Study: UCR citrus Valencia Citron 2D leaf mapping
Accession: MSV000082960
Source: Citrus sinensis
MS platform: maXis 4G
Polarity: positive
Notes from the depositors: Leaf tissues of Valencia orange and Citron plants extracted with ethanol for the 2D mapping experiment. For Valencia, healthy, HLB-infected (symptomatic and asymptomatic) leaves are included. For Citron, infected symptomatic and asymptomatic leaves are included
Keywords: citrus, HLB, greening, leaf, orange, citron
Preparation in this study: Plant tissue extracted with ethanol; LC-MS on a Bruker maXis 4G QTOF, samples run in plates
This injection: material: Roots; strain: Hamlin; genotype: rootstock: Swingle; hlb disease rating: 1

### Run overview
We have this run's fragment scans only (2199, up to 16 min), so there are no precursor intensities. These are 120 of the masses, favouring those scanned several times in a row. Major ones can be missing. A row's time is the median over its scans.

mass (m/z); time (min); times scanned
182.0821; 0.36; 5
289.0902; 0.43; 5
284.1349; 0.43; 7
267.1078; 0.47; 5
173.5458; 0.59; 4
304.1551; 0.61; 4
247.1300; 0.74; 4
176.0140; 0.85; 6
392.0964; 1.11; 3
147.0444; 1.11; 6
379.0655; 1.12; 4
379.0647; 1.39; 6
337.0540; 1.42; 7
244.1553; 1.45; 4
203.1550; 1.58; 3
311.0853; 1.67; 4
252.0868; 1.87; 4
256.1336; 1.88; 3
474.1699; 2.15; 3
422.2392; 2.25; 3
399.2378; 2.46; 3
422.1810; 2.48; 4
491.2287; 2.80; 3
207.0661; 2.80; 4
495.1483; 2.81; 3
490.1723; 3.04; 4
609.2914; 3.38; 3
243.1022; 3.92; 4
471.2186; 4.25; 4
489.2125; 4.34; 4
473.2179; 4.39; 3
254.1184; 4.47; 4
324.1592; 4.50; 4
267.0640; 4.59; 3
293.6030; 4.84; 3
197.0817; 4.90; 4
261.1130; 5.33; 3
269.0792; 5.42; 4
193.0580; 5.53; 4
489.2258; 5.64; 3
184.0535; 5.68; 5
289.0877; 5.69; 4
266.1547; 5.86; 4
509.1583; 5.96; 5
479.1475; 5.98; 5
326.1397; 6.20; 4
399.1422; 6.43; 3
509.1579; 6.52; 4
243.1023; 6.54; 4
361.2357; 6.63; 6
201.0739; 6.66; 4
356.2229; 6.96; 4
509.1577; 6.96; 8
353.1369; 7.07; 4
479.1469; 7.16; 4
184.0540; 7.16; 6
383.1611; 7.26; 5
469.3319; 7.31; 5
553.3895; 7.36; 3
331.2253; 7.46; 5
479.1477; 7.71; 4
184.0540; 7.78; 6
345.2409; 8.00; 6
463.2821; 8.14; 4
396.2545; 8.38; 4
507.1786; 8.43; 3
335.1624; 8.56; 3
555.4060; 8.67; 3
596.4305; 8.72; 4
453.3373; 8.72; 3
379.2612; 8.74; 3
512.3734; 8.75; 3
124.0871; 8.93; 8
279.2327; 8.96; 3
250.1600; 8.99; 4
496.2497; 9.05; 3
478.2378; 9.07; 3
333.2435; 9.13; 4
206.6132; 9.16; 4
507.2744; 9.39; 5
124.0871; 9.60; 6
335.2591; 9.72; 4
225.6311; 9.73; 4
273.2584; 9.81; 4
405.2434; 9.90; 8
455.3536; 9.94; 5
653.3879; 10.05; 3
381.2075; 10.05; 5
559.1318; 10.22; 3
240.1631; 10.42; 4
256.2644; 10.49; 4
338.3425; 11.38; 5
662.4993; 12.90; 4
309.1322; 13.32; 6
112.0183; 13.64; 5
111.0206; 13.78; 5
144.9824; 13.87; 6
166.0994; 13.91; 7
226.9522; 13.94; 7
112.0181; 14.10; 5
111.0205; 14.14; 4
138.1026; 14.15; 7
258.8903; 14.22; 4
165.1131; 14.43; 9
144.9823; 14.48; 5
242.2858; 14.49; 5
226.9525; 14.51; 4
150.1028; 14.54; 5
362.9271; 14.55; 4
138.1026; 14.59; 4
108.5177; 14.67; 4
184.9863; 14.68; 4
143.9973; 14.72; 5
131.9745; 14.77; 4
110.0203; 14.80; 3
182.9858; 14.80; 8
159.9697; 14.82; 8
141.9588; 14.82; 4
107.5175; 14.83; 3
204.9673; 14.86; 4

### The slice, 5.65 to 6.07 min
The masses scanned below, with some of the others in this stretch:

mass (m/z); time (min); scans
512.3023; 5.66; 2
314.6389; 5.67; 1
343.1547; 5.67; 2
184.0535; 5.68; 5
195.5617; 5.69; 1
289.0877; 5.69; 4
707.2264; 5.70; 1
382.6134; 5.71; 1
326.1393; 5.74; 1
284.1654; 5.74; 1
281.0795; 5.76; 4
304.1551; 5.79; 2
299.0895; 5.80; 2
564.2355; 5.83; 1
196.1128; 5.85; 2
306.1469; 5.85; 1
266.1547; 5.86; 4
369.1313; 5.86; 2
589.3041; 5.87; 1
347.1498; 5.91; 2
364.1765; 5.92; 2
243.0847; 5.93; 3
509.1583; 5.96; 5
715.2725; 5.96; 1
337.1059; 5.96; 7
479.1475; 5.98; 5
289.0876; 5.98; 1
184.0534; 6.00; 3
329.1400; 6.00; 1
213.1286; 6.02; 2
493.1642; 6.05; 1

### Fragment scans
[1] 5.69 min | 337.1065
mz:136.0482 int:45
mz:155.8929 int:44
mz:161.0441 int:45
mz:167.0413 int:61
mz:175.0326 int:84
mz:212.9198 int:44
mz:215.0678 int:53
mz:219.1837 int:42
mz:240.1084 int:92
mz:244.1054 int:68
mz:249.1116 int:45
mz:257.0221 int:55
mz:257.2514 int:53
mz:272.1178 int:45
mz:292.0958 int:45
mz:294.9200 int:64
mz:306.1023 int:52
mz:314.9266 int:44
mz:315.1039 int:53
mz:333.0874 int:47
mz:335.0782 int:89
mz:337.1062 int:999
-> Tentative composition C18H18NaO5+. This ion alone may not settle the call.

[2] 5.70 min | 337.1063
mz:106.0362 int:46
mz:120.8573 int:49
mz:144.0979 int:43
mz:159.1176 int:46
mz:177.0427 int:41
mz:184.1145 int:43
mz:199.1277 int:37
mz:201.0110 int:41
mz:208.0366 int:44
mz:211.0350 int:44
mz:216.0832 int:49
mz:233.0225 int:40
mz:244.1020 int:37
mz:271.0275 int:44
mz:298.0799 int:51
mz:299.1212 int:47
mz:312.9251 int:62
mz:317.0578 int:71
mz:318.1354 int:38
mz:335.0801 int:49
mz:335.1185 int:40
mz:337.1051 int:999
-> Composition C18H18NaO5+; not identified further. This ion alone may not settle the call.

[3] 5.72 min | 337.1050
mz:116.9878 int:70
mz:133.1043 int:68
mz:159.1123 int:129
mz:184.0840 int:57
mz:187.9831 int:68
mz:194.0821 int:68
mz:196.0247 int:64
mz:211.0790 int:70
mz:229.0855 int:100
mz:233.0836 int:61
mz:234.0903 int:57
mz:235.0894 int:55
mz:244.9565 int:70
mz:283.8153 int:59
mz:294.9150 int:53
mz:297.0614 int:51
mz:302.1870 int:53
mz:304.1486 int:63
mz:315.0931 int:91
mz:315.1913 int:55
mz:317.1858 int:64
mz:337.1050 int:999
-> Composition C18H18NaO5+; not identified further. This ion alone may not settle the call.

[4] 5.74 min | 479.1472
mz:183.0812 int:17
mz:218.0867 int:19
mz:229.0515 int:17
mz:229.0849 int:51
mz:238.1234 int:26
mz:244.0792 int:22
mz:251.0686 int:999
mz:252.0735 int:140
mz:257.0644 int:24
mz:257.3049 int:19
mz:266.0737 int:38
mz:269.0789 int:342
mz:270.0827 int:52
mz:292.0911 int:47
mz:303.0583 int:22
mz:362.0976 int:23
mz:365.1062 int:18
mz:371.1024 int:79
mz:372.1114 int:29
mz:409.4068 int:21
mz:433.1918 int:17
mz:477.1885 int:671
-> Composition C28H24NaO6+; not identified further.
Fragment ions: 371.1024 C25H16NaO2+

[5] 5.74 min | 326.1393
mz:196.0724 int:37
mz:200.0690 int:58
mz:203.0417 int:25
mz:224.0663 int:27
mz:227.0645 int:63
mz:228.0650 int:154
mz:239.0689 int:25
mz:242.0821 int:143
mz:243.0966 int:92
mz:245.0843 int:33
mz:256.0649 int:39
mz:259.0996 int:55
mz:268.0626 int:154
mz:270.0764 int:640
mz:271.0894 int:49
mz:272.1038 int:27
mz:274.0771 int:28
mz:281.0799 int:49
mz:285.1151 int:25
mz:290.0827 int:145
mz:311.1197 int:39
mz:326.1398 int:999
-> Ion C19H20NO4+, likely [M+H]+ of C19H19NO4; structure open.
Ranked candidates for C19H19NO4 [M+H]+: Glycocitrine-I, CC(C)=CCc1c(O)cc(O)c2c(=O)c3cccc(O)c3n(C)c12: 0.06 | Buxifoliadine C, COc1cc2[nH]c3c(O)cccc3c(=O)c2c(O)c1CC=C(C)C: 0.05 | not listed: 0.89
Fragment ions: 326.1398 C19H20NO4+ precursor | 281.0799 C17H13O4+ (loss of C2H7N) | 270.0764 C15H12NO4+ (loss of C4H8) | 268.0626 C15H10NO4+ (loss of C4H10) | 242.0821 C14H12NO3+ (loss of C5H8O) | 228.0650 C13H10NO3+ (loss of C6H10O) | 200.0690 C12H10NO2+

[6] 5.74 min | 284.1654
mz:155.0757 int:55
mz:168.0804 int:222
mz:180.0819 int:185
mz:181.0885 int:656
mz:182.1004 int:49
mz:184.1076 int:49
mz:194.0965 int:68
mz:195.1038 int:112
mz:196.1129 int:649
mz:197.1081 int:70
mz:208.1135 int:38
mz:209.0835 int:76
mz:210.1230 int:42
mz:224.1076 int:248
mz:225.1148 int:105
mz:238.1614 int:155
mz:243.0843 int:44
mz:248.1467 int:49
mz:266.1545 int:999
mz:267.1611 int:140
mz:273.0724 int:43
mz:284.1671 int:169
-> Ion C18H22NO2+, likely [M+H]+ of C18H21NO2; structure open.
Fragment ions: 284.1671 C18H22NO2+ precursor | 266.1545 C18H20NO+ (loss of H2O) | 238.1614 C17H20N+ (loss of CH2O2) | 224.1076 C15H14NO+ (loss of C3H8O) | 196.1129 C14H14N+ (loss of C4H8O2) | 194.0965 C14H12N+ (loss of C4H10O2) | 180.0819 C13H10N+ | 168.0804 C12H10N+

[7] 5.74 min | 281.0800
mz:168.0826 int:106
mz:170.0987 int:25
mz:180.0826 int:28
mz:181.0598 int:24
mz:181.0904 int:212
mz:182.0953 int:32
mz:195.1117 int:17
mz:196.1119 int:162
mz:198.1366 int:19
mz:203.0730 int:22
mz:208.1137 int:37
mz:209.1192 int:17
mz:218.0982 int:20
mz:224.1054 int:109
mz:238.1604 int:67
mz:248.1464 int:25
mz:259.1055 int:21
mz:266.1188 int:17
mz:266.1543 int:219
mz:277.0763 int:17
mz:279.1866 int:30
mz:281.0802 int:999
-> Tentative composition C15H14NaO4+. A better scan would help confirm this.

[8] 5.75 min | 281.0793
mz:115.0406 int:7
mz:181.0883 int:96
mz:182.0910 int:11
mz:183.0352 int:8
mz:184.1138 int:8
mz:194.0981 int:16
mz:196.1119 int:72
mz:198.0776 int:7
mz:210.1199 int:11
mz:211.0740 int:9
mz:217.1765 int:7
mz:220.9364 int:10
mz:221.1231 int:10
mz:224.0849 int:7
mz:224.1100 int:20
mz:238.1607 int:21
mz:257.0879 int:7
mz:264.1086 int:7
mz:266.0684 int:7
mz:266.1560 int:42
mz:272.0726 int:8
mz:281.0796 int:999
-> Tentative composition C15H14NaO4+. A better scan would help confirm this.

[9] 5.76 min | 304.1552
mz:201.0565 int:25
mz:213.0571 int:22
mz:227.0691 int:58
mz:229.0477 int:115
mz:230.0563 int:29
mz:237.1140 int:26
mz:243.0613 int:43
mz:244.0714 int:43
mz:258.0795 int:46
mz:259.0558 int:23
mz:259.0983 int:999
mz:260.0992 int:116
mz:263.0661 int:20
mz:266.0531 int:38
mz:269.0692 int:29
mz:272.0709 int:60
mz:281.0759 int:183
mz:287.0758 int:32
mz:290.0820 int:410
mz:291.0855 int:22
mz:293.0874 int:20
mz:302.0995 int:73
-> Tentative composition C17H22NO4+.
Fragment ions: 259.0983 C15H15O4+ (loss of C2H7N) | 227.0691 C14H11O3+

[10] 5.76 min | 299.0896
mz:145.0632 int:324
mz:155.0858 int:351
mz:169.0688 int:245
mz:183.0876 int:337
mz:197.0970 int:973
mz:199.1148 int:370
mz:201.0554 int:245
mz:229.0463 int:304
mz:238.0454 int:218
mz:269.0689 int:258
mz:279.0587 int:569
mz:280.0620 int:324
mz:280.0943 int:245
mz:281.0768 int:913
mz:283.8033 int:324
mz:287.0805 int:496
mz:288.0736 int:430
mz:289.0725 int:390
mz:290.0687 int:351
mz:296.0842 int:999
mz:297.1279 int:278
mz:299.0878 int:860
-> Tentative composition C15H16NaO5+. Much of the strong signal is not assigned to this ion.

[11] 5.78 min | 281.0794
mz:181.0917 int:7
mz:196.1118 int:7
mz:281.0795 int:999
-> Tentative composition C15H14NaO4+. A better scan would help confirm this.

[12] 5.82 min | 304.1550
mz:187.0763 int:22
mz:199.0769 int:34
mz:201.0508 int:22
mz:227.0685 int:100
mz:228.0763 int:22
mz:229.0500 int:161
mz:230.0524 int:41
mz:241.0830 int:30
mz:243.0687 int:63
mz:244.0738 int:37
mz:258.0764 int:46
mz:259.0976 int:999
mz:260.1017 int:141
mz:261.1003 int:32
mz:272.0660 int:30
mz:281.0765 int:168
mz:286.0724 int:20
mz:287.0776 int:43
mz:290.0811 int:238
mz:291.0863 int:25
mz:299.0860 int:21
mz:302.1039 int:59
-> Tentative composition C17H22NO4+.
Fragment ions: 259.0976 C15H15O4+ (loss of C2H7N) | 227.0685 C14H11O3+

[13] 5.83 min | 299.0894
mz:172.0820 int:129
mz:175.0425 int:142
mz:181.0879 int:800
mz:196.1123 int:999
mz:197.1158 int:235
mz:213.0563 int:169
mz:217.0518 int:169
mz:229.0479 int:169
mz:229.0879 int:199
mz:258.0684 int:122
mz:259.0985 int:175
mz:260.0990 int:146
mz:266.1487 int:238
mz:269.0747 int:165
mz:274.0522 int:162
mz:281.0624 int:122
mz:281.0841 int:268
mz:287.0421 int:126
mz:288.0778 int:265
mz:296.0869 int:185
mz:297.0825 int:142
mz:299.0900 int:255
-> Tentative composition C15H16NaO5+. A better scan would help confirm this. Much of the strong signal is not assigned to this ion.

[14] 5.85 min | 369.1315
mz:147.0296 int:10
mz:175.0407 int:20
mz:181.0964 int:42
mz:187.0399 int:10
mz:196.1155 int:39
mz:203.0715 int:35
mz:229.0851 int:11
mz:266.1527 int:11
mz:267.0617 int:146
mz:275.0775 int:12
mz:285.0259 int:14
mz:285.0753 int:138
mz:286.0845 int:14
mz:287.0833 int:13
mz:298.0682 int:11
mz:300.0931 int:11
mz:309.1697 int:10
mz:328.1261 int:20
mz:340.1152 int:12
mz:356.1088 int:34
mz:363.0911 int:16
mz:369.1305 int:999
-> Tentative composition C19H22NaO6+. Likely class: Coumarins and derivatives.
Fragment ions: 369.1305 C19H22NaO6+ precursor | 267.0617 C14H12NaO4+ | 203.0715 C12H11O3+ | 187.0399 C11H7O3+ | 175.0407 C10H7O3+ | 147.0296 C5H7O5+

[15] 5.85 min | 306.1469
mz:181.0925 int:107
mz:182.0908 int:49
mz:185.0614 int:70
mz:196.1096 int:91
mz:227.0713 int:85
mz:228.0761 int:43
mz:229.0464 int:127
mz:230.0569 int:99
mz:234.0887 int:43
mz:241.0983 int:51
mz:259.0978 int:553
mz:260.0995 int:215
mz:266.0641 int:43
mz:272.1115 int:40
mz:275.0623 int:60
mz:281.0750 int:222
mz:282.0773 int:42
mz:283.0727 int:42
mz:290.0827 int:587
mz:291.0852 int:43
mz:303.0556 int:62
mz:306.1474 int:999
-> Composition C18H21NNaO2+; not identified further. This ion alone may not settle the call.

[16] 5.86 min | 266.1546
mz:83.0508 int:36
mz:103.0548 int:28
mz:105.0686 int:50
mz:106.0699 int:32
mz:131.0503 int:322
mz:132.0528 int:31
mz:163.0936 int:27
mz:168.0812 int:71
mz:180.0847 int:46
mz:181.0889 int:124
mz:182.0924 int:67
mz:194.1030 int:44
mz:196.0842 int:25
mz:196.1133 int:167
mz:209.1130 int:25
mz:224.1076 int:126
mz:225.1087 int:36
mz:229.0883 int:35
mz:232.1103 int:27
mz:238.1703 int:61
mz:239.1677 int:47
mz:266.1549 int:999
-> Tentative composition C18H20NO+.
Ranked candidates for C18H19NO [M+H]+: 1-methyl-2,6-diphenylpiperidin-4-one, CN1C(c2ccccc2)CC(=O)CC1c1ccccc1: 0.18 | N-methyl-3-phenyl-N-(2-phenylethyl)prop-2-enamide, CN(CCc1ccccc1)C(=O)C=Cc1ccccc1: 0.08 | 3-methyl-2,6-diphenylpiperidin-4-one, CC1C(=O)CC(c2ccccc2)NC1c1ccccc1: 0.06 | not listed: 0.68
Fragment ions: 266.1549 C18H20NO+ precursor | 232.1103 C17H14N+ | 224.1076 C15H14NO+ (loss of C3H6) | 196.1133 C14H14N+ (loss of C4H6O) | 168.0812 C12H10N+ (loss of C6H10O) | 131.0503 C9H7O+ | 105.0686 C8H9+ | 103.0548 C8H7+

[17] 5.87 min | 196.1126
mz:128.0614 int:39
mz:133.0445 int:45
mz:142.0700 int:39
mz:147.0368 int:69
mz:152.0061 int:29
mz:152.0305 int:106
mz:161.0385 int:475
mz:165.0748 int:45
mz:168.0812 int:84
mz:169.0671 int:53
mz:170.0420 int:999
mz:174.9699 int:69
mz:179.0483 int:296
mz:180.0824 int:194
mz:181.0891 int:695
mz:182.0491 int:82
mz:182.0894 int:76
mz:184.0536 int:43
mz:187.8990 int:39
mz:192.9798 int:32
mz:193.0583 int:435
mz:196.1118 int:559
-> Tentative composition C14H14N+. Much of the strong signal is not assigned to this ion.

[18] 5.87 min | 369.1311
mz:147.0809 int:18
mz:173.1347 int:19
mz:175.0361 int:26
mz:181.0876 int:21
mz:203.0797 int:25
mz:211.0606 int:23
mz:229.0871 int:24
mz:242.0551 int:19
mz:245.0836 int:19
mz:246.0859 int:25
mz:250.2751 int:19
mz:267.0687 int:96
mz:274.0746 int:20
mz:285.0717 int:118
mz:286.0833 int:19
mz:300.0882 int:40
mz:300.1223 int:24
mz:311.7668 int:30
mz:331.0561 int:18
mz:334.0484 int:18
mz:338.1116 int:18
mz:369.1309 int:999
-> Tentative composition C19H22NaO6+.

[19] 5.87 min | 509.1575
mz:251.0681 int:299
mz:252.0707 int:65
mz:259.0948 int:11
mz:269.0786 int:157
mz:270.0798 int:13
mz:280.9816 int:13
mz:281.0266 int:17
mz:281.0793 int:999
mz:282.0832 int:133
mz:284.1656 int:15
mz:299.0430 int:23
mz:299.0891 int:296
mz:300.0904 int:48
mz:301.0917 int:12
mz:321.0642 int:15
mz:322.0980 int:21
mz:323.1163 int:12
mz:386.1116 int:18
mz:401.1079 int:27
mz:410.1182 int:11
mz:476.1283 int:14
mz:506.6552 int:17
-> Ion C29H26NaO7+, likely [M+Na]+ of C29H26O7; structure open. A better scan would help confirm this.
Fragment ions: 269.0786 C14H14NaO4+ | 251.0681 C14H12NaO3+

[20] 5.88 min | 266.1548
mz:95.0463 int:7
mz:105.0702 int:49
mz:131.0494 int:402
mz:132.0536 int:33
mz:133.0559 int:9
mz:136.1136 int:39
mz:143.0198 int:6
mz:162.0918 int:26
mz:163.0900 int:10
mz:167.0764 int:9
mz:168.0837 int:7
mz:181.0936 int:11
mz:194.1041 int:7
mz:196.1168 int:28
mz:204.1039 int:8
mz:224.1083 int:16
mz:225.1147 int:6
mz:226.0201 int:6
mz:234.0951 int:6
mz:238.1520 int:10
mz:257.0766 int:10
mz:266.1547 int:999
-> Composition C18H20NO+; not identified further. A better scan would help confirm this.
Fragment ions: 266.1547 C18H20NO+ precursor | 162.0918 C10H12NO+ | 136.1136 C9H14N+ | 131.0494 C9H7O+ | 105.0702 C8H9+

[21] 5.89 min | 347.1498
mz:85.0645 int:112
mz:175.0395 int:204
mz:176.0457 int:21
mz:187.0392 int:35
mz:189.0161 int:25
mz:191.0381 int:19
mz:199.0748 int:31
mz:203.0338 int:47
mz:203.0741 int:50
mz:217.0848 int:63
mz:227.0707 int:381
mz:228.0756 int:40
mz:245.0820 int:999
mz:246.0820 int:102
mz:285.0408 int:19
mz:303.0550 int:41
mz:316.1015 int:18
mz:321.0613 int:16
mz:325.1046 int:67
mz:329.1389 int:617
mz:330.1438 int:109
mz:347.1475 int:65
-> Ion C19H23O6+, likely [M+H]+ of C19H22O6; structure open. Likely class: Coumarins and derivatives.
Ranked candidates for C19H22O6 [M+H]+: CC(C)CC(=O)OC1C(O)c2c(ccc3ccc(=O)oc23)OC1(C)C: 0.47 | CCC(C)C(=O)OC1C(O)c2c(ccc3ccc(=O)oc23)OC1(C)C: 0.08 | CC(C)CC(=O)OC1c2c(ccc3ccc(=O)oc23)OC(C)(C)C1O: 0.03 | not listed: 0.42
Fragment ions: 347.1475 C19H23O6+ precursor | 329.1389 C19H21O5+ (loss of H2O) | 245.0820 C14H13O4+ | 227.0707 C14H11O3+ | 217.0848 C13H13O3+ | 203.0338 C11H7O4+ | 175.0395 C10H7O3+ | 85.0645 C5H9O+

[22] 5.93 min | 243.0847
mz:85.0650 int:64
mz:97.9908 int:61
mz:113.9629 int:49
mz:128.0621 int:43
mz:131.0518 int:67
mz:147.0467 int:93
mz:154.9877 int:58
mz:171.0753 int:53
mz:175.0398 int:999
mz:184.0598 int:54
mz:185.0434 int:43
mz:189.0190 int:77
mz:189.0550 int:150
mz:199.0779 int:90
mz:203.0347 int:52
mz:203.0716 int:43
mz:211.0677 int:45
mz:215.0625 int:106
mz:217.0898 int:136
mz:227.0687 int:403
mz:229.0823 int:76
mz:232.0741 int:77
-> Probably not a sample metabolite as such: calcium adduct ion, CaC9H19N2OS+.

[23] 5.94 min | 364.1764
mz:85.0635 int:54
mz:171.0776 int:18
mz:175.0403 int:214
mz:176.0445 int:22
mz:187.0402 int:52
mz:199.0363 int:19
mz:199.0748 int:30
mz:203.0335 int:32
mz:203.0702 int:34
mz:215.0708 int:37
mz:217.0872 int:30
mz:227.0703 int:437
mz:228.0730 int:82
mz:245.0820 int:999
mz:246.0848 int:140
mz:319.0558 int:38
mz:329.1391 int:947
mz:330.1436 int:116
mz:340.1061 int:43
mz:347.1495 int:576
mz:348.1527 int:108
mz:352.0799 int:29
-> Comes out with scan 21, and together they fit one molecule, C19H22O6, as [M+H]+ there and [M+NH4]+ here. Tentatively CC(C)CC(=O)OC1C(O)c2c(ccc3ccc(=O)oc23)OC1(C)C or a related isomer (C19H22O6, [M+NH4]+). Likely class: Coumarins and derivatives.
Ranked candidates for C19H22O6 [M+NH4]+: CC(C)CC(=O)OC1C(O)c2c(ccc3ccc(=O)oc23)OC1(C)C: 0.34 | CC(C)CC(=O)OC1c2c(ccc3ccc(=O)oc23)OC(C)(C)C1O: 0.08 | CCC(C)C(=O)OC1C(O)c2c(ccc3ccc(=O)oc23)OC1(C)C: 0.06 | CCC(C)C(=O)OC1c2c(ccc3ccc(=O)oc23)OC(C)(C)C1O: 0.03 | not listed: 0.49
Fragment ions: 347.1495 C19H23O6+ (loss of NH3) | 329.1391 C19H21O5+ (loss of H2O + NH3) | 245.0820 C14H13O4+ | 187.0402 C11H7O3+ | 175.0403 C10H7O3+ | 85.0635 C5H9O+

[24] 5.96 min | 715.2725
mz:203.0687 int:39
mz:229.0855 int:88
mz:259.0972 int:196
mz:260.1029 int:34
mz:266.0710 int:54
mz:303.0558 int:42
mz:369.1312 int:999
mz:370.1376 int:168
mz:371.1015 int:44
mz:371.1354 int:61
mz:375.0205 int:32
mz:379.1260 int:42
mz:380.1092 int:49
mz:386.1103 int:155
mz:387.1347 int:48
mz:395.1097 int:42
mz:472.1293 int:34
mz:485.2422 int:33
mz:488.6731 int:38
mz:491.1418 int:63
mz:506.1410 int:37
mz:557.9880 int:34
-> Elutes with scan 23, and the two masses fit one molecule, C19H22O6, as [M+NH4]+ there and [2M+Na]+ here. The ion is then C38H44NaO12+.
Fragment ions: 387.1347 C26H20NaO2+ | 379.1260 C15H23O11+ | 371.1015 C25H16NaO2+ | 303.0558 C8H15O12+ | 259.0972 C15H15O4+

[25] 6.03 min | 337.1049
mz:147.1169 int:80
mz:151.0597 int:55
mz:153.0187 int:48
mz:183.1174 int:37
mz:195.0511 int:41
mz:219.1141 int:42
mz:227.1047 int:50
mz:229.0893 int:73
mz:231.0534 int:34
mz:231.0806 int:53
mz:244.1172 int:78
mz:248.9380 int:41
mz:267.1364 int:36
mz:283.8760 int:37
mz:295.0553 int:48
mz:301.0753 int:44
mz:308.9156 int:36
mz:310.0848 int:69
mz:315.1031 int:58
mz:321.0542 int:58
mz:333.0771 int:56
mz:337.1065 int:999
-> Composition C18H18NaO5+; not identified further. This ion alone may not settle the call.

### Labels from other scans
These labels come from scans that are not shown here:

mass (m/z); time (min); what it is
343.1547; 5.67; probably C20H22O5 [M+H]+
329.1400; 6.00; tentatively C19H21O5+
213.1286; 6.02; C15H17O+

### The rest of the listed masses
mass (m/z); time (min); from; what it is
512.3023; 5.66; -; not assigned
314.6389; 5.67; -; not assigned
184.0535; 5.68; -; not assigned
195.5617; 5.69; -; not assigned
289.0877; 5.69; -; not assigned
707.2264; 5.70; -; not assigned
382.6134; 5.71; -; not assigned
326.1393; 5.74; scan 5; probably C19H19NO4 [M+H]+
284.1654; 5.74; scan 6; probably C18H21NO2 [M+H]+
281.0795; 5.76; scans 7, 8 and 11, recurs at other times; tentatively C15H14NaO4+ (perhaps background, or a peak's tail)
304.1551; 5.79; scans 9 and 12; tentatively C17H22NO4+
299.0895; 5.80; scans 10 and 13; tentatively C15H16NaO5+ (the spectrum may be mixed)
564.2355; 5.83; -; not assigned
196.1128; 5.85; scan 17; tentatively C14H14N+ (the spectrum may be mixed)
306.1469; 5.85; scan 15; probably C18H21NNaO2+
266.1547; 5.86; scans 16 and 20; tentatively C18H20NO+
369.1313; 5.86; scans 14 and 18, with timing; probably [M+Na]+ of the molecule that gives 364.1765 (C19H22O6)
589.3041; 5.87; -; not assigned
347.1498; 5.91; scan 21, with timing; probably [M+H]+ of the molecule that gives 364.1765 (C19H22O6)
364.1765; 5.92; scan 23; tentatively CC(C)CC(=O)OC1C(O)c2c(ccc3ccc(=O)oc23)OC1(C)C or an isomer, C19H22O6 [M+NH4]+
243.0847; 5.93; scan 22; probably a calcium adduct ion
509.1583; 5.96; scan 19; probably C29H26O7 [M+Na]+
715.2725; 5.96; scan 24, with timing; probably [2M+Na]+ of the molecule that gives 364.1765 (C19H22O6)
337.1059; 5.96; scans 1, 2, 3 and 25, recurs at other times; tentatively C18H18NaO5+ (perhaps background, or a peak's tail)
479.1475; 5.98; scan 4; C28H24NaO6+
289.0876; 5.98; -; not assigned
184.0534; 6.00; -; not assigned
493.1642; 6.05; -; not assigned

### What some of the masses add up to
- At 5.92 min, 4 masses probably come from one molecule, tentatively CC(C)CC(=O)OC1C(O)c2c(ccc3ccc(=O)oc23)OC1(C)C or an isomer (C19H22O6): 364.1765 [M+NH4]+, 347.1498 [M+H]+, 369.1313 [M+Na]+ and 715.2725 [2M+Na]+.